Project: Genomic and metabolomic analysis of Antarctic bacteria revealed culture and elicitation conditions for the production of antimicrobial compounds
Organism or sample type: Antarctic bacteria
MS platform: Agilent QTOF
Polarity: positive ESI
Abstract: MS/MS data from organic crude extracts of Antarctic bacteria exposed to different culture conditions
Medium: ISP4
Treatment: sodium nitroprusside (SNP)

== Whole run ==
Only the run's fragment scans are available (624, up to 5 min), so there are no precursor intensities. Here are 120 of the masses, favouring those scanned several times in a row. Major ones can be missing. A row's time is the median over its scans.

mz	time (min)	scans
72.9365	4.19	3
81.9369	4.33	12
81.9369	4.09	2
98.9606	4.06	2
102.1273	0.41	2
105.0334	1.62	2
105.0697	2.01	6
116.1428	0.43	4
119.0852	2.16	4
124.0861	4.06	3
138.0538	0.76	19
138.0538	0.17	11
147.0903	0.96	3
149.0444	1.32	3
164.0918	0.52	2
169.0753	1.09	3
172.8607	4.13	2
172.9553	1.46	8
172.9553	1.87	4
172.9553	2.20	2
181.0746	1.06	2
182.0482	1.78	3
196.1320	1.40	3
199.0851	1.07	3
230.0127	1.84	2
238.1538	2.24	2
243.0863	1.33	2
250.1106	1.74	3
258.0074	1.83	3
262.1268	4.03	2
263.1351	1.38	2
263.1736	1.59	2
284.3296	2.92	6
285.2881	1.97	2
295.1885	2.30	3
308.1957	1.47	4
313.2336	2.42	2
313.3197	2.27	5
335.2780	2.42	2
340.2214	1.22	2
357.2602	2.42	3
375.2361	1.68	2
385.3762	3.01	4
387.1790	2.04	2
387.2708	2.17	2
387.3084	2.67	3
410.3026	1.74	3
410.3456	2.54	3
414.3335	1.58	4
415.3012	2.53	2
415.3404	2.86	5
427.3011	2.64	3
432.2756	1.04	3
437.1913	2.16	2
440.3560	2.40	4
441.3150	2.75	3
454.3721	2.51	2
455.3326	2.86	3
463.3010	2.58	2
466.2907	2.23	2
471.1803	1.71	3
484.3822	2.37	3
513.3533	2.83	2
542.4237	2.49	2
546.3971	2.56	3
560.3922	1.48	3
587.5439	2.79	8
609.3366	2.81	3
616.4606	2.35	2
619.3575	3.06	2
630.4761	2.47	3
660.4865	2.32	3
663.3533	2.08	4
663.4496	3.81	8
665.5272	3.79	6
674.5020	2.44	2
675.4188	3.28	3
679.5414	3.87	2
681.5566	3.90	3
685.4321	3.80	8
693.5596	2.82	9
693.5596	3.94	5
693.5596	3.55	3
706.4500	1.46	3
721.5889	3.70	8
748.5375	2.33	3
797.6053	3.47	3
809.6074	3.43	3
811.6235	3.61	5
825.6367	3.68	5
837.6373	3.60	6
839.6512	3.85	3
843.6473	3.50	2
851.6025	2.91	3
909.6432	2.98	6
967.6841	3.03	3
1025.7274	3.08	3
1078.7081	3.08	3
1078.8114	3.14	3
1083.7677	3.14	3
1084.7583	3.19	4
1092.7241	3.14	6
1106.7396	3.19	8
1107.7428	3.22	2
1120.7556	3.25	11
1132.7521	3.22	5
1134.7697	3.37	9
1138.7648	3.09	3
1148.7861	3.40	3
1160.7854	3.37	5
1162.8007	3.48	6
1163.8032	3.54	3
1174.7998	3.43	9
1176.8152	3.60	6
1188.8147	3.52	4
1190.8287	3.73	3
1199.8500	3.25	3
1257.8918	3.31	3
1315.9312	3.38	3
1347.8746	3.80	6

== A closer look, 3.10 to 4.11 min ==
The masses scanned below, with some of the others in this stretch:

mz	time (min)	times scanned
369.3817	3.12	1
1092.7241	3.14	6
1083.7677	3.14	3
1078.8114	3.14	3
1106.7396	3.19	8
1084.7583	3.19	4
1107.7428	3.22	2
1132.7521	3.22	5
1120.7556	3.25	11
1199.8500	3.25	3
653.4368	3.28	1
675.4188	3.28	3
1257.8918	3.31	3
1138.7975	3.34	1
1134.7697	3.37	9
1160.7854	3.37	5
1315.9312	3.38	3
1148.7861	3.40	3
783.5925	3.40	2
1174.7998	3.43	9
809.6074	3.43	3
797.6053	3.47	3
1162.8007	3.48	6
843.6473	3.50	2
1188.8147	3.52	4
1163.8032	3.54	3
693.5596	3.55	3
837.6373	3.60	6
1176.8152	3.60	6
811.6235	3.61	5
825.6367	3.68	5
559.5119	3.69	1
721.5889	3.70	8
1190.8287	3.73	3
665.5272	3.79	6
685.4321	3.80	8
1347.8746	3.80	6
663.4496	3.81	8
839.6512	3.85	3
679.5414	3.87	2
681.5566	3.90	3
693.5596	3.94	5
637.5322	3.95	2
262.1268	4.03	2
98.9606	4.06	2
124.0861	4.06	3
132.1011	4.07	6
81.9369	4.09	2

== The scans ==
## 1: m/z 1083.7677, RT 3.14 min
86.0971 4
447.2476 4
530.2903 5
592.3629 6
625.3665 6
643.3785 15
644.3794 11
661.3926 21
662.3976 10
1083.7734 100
Fragments with one fitting formula: 86.0971 C5H12N+. Commonly read as 86.0971 (leucine or isoleucine immonium), though other structures fit.

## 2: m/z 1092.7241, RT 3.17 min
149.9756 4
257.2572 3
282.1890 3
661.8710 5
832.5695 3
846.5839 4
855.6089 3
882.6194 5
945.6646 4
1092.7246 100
No confident match or formula.

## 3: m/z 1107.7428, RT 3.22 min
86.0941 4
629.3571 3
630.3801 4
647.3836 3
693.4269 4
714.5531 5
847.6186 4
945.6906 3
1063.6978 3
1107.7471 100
Neutral losses: C6H10O5 to 945.6906.

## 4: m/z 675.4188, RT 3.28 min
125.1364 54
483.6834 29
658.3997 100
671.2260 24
Tentative composition C40H60NaO7+. A better scan would help confirm this.

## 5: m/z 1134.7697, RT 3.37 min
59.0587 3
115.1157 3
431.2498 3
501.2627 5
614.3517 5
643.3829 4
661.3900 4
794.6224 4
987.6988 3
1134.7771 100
Fragments with one fitting formula: 59.0587 C2H7N2+.

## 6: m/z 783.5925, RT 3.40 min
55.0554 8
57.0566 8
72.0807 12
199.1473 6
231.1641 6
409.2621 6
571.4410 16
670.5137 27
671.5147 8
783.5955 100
Fragments with one fitting formula: 72.0807 C4H10N+, 55.0554 C4H7+.

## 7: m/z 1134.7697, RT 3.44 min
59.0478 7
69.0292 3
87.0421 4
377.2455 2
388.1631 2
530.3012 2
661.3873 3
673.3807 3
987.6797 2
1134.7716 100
Fragments with one fitting formula: 59.0478 C3H7O+.

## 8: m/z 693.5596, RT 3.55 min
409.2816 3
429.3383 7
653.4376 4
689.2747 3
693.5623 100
Tentative composition C40H78NaO7+. A better scan would help confirm this.

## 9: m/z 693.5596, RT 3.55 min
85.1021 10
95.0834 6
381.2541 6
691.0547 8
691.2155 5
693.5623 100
Tentative composition C40H78NaO7+. A better scan would help confirm this.

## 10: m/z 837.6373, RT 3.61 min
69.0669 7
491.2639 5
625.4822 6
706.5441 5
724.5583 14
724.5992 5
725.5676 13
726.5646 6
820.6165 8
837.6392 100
Neutral losses: NH3 to 820.6165.

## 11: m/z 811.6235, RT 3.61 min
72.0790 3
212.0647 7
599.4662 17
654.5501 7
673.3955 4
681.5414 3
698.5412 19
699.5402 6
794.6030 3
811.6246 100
Neutral losses: NH3 to 794.6030. Fragments with one fitting formula: 72.0790 C4H10N+.

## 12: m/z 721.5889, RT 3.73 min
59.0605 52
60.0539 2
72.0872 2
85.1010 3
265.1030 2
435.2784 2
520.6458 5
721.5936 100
Fragments with one fitting formula: 85.1010 C6H13+, 59.0605 C2H7N2+.

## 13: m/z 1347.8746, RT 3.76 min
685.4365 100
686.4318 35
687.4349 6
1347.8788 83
Composition C84H126NaO8P2+; not identified further. This ion alone may not settle the call. Much of the strong signal is not assigned to this ion.

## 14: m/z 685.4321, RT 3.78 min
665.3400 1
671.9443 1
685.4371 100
Composition C42H63NaO4P+; not identified further. This ion alone may not settle the call.

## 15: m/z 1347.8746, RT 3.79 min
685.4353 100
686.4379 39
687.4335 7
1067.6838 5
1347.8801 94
Composition C84H126NaO8P2+; not identified further. This ion alone may not settle the call. Much of the strong signal is not assigned to this ion.

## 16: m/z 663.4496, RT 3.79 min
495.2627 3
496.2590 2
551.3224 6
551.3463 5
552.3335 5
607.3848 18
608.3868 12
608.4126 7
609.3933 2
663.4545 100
Ion C42H64O4P+, likely [M+H]+ of C42H63O4P; structure open. A better scan would help confirm this.
Structure candidates for C42H63O4P [M+H]+, most likely first: 20% Tris(2,4-di-tert-butylphenyl)phosphate, CC(C)(C)c1ccc(OP(=O)(Oc2ccc(C(C)(C)C)cc2C(C)(C)C)Oc2ccc(C(C)(C)C)cc2C(C)(C)C)c(C(C)(C)C)c1 | 4% CC(C)(C)c1cc(OP(=O)(Oc2ccc(C(C)(C)C)cc2C(C)(C)C)Oc2ccc(C(C)(C)C)cc2C(C)(C)C)cc(C(C)(C)C)c1 | 4% tris(2,6-ditert-butylphenyl) phosphate, CC(C)(C)c1cccc(C(C)(C)C)c1OP(=O)(Oc1c(C(C)(C)C)cccc1C(C)(C)C)Oc1c(C(C)(C)C)cccc1C(C)(C)C | 4% tris(2,5-ditert-butylphenyl) phosphate, CC(C)(C)c1ccc(C(C)(C)C)c(OP(=O)(Oc2cc(C(C)(C)C)ccc2C(C)(C)C)Oc2cc(C(C)(C)C)ccc2C(C)(C)C)c1 | 68% something else
Assigned peaks: 663.4545 C42H64O4P+ precursor | 607.3848 C38H56O4P+ loss of C4H8 | 551.3224 C34H48O4P+ | 495.2627 C30H40O4P+

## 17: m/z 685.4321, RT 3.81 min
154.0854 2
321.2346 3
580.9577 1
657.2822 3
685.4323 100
Elutes with scan 16, and together they fit one molecule, C42H63O4P, as [M+H]+ there and [M+Na]+ here. That would make the ion C42H63NaO4P+.

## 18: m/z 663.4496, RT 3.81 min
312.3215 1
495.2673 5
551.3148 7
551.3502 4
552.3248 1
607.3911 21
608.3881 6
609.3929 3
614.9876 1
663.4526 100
Ion C42H64O4P+, likely [M+H]+ of C42H63O4P; structure open. A better scan would help confirm this.
Structure candidates for C42H63O4P [M+H]+, most likely first: 13% Tris(2,4-di-tert-butylphenyl)phosphate, CC(C)(C)c1ccc(OP(=O)(Oc2ccc(C(C)(C)C)cc2C(C)(C)C)Oc2ccc(C(C)(C)C)cc2C(C)(C)C)c(C(C)(C)C)c1 | 87% something else
Assigned peaks: 663.4526 C42H64O4P+ precursor | 607.3911 C38H56O4P+ loss of C4H8 | 495.2673 C30H40O4P+

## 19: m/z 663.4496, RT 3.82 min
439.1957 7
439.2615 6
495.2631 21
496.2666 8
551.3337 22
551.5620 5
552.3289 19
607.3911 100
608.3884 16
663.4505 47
Likely Tris(2,4-di-tert-butylphenyl)phosphate, CC(C)(C)c1ccc(OP(=O)(Oc2ccc(C(C)(C)C)cc2C(C)(C)C)Oc2ccc(C(C)(C)C)cc2C(C)(C)C)c(C(C)(C)C)c1 (C42H63O4P, [M+H]+). Likely class: Organic phosphoric acids and derivatives.
Structure candidates for C42H63O4P [M+H]+, most likely first: 78% Tris(2,4-di-tert-butylphenyl)phosphate, CC(C)(C)c1ccc(OP(=O)(Oc2ccc(C(C)(C)C)cc2C(C)(C)C)Oc2ccc(C(C)(C)C)cc2C(C)(C)C)c(C(C)(C)C)c1 | 22% something else
Assigned peaks: 663.4505 C42H64O4P+ precursor | 607.3911 C38H56O4P+ loss of C4H8 | 495.2631 C30H40O4P+

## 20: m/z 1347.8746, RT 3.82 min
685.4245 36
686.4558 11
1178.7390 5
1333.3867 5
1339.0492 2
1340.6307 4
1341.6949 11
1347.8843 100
Elutes with scan 19, and the two masses fit one molecule, C42H63O4P, as [M+H]+ there and [2M+Na]+ here. The ion is then C84H126NaO8P2+.

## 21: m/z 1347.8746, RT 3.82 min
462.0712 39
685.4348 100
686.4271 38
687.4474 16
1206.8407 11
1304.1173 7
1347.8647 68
Appears at about the same time as scan 19, and together they fit one molecule, C42H63O4P, as [M+H]+ there and [2M+Na]+ here. So this ion is probably C84H126NaO8P2+.

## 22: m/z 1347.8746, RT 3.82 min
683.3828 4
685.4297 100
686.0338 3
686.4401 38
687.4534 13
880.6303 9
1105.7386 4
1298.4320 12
Appears at about the same time as scan 19, and the two masses fit one molecule, C42H63O4P, as [M+H]+ there and [2M+Na]+ here. The ion is then C84H126NaO8P2+.

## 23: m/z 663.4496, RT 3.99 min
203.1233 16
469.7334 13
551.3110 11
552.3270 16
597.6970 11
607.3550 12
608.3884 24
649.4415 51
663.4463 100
Composition C42H64O4P+; not identified further. A better scan would help confirm this.

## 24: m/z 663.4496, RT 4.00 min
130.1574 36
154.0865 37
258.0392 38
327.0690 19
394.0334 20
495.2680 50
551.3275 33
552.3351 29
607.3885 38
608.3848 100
Composition C42H64O4P+; not identified further.

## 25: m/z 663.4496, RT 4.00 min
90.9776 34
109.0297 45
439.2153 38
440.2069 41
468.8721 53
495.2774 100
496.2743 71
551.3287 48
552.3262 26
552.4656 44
Composition C42H64O4P+; not identified further. A better scan would help confirm this. Much of the strong signal is not assigned to this ion.

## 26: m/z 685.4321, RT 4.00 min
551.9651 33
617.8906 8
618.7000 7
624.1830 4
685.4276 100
Appears at about the same time as scan 19, and the two masses fit one molecule, C42H63O4P, as [M+H]+ there and [M+Na]+ here. The ion is then C42H63NaO4P+.

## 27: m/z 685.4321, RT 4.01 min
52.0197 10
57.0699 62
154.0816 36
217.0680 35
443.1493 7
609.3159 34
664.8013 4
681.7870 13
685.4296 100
Elutes with scan 19, and the two masses fit one molecule, C42H63O4P, as [M+H]+ there and [M+Na]+ here. That would make the ion C42H63NaO4P+.

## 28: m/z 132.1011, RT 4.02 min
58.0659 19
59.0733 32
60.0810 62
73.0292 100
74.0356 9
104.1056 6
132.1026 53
Ion C6H14NO2+, likely [M+H]+ of C6H13NO2; structure open.
Assigned peaks: 132.1026 C6H14NO2+ precursor | 104.1056 C5H14NO+ loss of CO | 73.0292 C3H5O2+ loss of C3H9N | 60.0810 C3H10N+ loss of C3H4O2 | 58.0659 C3H8N+ loss of C3H6O2

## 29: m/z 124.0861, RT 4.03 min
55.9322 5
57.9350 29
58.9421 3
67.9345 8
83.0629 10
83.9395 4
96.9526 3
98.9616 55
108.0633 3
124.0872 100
Ion C6H10N3+, likely [M+H]+ of C6H9N3; structure open.

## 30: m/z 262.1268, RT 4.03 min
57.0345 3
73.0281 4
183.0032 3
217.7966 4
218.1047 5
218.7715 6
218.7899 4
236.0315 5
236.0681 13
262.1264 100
Tentative composition C11H20NO6+. A better scan would help confirm this.

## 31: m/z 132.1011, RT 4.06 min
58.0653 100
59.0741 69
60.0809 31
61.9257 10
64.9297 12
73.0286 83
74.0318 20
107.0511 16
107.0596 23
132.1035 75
Neutral losses: C3H9N to 73.0286. Fragments with one fitting formula: 73.0286 C3H5O2+, 60.0809 C3H10N+, 58.0653 C3H8N+. Ranked ion formulas (unconfirmed): C6H14NO2+, score 0.44.

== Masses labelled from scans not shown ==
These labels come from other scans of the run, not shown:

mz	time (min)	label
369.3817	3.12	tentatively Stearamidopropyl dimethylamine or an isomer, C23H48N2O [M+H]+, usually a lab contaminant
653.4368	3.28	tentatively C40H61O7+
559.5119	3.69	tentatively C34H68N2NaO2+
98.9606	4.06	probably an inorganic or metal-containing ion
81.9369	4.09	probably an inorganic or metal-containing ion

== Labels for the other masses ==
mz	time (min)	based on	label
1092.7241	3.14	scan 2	no label
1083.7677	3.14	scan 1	no label
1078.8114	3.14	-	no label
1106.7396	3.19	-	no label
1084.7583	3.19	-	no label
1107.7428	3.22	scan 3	no label
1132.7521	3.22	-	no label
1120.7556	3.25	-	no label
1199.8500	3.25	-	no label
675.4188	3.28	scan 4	tentatively C40H60NaO7+
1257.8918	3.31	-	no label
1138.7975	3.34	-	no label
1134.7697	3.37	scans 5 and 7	no label
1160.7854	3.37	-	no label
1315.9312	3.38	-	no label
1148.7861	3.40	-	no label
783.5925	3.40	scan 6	no label
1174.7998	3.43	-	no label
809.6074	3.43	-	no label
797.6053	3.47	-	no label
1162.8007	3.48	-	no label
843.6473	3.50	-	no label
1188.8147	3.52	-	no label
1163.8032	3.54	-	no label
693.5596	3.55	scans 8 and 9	tentatively C40H78NaO7+
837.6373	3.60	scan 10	no label
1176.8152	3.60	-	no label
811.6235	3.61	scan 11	no label
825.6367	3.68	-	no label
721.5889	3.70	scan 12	no label
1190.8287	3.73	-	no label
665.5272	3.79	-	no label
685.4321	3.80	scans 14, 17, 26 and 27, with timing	probably [M+Na]+ of the molecule that gives 663.4496 (likely Tris(2,4-di-tert-butylphenyl)phosphate), usually a lab contaminant
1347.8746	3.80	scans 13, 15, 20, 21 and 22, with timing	probably [2M+Na]+ of the molecule that gives 663.4496 (likely Tris(2,4-di-tert-butylphenyl)phosphate), usually a lab contaminant
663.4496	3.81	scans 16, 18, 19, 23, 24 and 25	likely Tris(2,4-di-tert-butylphenyl)phosphate, C42H63O4P [M+H]+, usually a lab contaminant
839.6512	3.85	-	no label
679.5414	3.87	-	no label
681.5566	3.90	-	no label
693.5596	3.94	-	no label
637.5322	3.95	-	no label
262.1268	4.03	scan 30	tentatively C11H20NO6+
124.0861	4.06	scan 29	probably C6H9N3 [M+H]+
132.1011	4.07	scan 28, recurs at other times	probably C6H13NO2 [M+H]+ (perhaps background, or a peak's tail)

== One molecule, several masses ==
- At 3.81 min, 3 masses probably come from one molecule, likely Tris(2,4-di-tert-butylphenyl)phosphate (C42H63O4P), usually a lab contaminant: 663.4496 [M+H]+, 685.4321 [M+Na]+ and 1347.8746 [2M+Na]+.